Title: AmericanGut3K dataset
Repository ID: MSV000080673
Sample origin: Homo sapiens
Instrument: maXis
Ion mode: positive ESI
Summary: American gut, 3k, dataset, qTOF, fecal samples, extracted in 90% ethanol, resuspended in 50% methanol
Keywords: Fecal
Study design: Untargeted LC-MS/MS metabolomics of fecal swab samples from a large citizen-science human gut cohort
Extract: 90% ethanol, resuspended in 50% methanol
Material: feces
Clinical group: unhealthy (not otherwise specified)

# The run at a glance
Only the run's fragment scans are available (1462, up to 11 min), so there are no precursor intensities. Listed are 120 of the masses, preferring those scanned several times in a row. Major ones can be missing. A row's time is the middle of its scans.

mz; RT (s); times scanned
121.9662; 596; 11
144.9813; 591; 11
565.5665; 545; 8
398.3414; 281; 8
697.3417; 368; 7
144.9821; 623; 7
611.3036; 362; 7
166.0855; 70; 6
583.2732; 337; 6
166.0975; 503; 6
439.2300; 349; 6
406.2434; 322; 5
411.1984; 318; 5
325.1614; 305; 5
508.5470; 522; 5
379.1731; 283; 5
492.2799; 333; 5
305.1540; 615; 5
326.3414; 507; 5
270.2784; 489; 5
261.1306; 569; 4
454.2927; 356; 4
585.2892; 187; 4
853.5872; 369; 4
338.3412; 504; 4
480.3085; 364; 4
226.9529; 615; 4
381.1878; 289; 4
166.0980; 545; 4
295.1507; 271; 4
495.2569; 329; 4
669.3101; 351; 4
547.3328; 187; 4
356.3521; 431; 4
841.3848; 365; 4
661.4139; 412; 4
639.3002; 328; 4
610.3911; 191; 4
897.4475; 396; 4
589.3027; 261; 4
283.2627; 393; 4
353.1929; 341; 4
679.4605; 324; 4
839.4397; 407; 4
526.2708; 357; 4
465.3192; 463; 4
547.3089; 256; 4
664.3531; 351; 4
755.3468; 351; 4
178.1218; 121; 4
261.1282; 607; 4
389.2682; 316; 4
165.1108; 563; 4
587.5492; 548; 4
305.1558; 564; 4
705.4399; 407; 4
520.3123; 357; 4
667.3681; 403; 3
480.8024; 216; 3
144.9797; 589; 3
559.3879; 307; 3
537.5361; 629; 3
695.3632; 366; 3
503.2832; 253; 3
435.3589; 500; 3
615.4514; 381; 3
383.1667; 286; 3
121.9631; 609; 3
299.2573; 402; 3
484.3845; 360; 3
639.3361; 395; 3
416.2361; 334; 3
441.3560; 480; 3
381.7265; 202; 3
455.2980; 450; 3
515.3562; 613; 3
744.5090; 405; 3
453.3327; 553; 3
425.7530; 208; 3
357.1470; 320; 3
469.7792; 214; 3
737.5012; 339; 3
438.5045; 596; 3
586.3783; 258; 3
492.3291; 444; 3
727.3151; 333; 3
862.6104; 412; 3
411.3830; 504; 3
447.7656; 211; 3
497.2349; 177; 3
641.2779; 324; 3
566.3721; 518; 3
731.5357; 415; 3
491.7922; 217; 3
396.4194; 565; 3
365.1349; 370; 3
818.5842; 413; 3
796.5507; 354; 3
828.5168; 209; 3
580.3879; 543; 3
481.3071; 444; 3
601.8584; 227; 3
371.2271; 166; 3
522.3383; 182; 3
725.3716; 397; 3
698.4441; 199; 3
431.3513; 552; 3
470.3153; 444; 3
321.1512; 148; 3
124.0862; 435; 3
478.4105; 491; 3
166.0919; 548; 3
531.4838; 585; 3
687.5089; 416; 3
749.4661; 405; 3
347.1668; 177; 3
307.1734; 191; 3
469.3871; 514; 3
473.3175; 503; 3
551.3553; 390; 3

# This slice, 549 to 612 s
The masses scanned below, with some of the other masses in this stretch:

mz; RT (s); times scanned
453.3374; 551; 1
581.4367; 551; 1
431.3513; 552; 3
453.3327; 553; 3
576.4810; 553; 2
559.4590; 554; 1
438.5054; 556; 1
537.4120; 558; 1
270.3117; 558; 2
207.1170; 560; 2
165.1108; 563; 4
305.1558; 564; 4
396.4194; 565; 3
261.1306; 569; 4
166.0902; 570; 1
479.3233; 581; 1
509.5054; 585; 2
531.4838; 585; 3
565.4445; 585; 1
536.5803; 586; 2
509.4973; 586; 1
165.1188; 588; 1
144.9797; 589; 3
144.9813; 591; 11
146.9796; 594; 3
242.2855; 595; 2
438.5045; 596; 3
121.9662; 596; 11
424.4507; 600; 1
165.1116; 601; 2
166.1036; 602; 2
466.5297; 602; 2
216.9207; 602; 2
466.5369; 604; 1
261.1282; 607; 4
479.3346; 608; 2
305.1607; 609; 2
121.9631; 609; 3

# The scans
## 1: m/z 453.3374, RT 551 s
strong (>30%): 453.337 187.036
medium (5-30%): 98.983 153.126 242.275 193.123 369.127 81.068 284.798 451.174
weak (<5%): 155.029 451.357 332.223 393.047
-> The ion is C30H45O3+. A better scan would help confirm this.

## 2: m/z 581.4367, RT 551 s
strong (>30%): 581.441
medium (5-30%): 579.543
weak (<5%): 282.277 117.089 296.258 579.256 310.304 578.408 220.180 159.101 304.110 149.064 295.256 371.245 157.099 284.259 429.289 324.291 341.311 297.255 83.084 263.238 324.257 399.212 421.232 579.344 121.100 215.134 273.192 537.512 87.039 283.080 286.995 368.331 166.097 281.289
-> Best ion formula, uncertain: C32H62NaO7+. A better scan would help confirm this.

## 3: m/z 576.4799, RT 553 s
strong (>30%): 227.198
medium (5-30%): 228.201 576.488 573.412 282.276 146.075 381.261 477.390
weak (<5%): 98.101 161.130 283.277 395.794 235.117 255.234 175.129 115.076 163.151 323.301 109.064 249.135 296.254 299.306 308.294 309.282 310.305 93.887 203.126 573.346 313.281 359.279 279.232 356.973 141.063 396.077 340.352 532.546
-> Best ion formula, uncertain: C32H66NO7+. A better scan would help confirm this. Some main peaks are unassigned, so the spectrum may be mixed.

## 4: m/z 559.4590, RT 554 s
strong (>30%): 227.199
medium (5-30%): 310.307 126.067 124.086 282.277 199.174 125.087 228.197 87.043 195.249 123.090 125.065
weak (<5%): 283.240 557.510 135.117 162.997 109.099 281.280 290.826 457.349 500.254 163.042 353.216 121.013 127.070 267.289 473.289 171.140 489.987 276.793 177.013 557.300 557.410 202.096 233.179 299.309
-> Best ion formula, uncertain: C32H63O7+. A better scan would help confirm this. Estimated probability 0.86.
Possible structures for C32H62O7 [M+H]+ (probability): CCCCCCCCCCCC(=O)OCCOCCOCCOCCOC(=O)CCCCCCCCCCC (12%); none of these (88%)
Fragment ions: 457.349 = C26H49O6+; 283.240 = C21H31+; 227.199 = C14H27O2+; 135.117 = C10H15+; 87.043 = C4H7O2+

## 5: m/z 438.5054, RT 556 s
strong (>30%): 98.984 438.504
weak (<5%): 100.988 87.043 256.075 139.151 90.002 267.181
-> Likely inorganic or metal-containing ion. Estimated probability 0.80.

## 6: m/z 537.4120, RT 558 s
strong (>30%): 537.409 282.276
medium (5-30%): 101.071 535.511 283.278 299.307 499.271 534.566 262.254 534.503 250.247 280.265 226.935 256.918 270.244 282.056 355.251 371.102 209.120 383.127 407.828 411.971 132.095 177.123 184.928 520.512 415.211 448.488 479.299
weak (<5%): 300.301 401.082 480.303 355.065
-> Best ion formula, uncertain: C30H58NaO6+. Another ion of the same compound would help confirm this. Some main peaks are unassigned, so the spectrum may be mixed.

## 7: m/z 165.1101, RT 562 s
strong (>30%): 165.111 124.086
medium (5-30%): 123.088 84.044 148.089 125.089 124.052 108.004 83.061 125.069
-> No confident formula. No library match.

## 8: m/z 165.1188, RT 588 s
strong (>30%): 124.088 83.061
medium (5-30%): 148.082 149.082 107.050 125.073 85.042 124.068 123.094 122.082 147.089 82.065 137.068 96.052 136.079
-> No confident formula. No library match.

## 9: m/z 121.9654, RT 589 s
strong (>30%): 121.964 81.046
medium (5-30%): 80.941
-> Likely inorganic or metal-containing ion. A better scan would help confirm this. Estimated probability 0.58.

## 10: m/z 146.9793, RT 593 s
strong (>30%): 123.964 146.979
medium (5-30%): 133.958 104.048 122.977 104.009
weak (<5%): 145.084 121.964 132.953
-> Likely inorganic or metal-containing ion. Estimated probability 0.80.

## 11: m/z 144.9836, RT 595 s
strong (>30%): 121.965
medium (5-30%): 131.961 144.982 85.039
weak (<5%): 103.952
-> Likely inorganic or metal-containing ion. Estimated probability 0.80.

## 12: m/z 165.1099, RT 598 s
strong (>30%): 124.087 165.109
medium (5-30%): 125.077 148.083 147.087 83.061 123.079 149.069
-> Mass differences fit NH3 to 148.083. Low-mass fragments fit 83.061 C4H7N2+. No confident formula. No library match.

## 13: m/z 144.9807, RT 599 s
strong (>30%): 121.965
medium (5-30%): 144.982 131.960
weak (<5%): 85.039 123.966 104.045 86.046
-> Likely inorganic or metal-containing ion. Estimated probability 0.80.

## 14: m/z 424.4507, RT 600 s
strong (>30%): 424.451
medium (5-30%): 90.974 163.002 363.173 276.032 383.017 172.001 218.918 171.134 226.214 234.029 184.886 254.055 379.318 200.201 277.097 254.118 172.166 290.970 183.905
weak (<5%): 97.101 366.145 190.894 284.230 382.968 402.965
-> Best ion formula, uncertain: C28H58NO+. A better scan would help confirm this.

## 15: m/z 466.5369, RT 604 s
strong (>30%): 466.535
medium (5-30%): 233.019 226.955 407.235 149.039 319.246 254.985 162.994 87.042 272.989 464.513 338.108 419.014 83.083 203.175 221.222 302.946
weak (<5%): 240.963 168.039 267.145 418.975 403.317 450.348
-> Best ion formula, uncertain: C32H68N+. A better scan would help confirm this.

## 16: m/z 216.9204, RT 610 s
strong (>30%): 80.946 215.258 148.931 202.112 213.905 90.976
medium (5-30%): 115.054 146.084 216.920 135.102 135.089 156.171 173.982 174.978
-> Best ion formula, uncertain: C5H4Cl3O3+. A better scan would help confirm this.

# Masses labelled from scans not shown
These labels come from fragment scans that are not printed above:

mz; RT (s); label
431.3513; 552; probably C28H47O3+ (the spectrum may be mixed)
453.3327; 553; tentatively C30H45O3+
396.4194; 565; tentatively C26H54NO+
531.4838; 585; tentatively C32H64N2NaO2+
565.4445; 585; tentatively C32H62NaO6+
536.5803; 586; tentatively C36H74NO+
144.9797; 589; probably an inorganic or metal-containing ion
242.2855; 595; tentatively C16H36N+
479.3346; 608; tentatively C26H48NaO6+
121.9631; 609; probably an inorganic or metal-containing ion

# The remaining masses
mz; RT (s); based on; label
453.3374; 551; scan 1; probably C30H45O3+
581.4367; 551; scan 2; tentatively C32H62NaO7+
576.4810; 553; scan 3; tentatively C32H66NO7+ (the spectrum may be mixed)
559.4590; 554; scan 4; tentatively C32H63O7+
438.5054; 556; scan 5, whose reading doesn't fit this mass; not assigned
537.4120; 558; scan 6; tentatively C30H58NaO6+ (the spectrum may be mixed)
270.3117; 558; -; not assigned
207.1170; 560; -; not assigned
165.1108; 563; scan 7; not assigned
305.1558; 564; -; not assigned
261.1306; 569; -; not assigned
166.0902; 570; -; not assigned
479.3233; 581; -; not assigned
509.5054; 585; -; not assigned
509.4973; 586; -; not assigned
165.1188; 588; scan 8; not assigned
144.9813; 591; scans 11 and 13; probably an inorganic or metal-containing ion
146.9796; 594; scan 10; probably an inorganic or metal-containing ion
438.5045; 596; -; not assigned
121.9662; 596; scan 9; probably an inorganic or metal-containing ion
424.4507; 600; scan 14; tentatively C28H58NO+
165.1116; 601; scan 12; not assigned
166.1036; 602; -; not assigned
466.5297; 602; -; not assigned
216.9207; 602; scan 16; tentatively C5H4Cl3O3+
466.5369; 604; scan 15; tentatively C32H68N+
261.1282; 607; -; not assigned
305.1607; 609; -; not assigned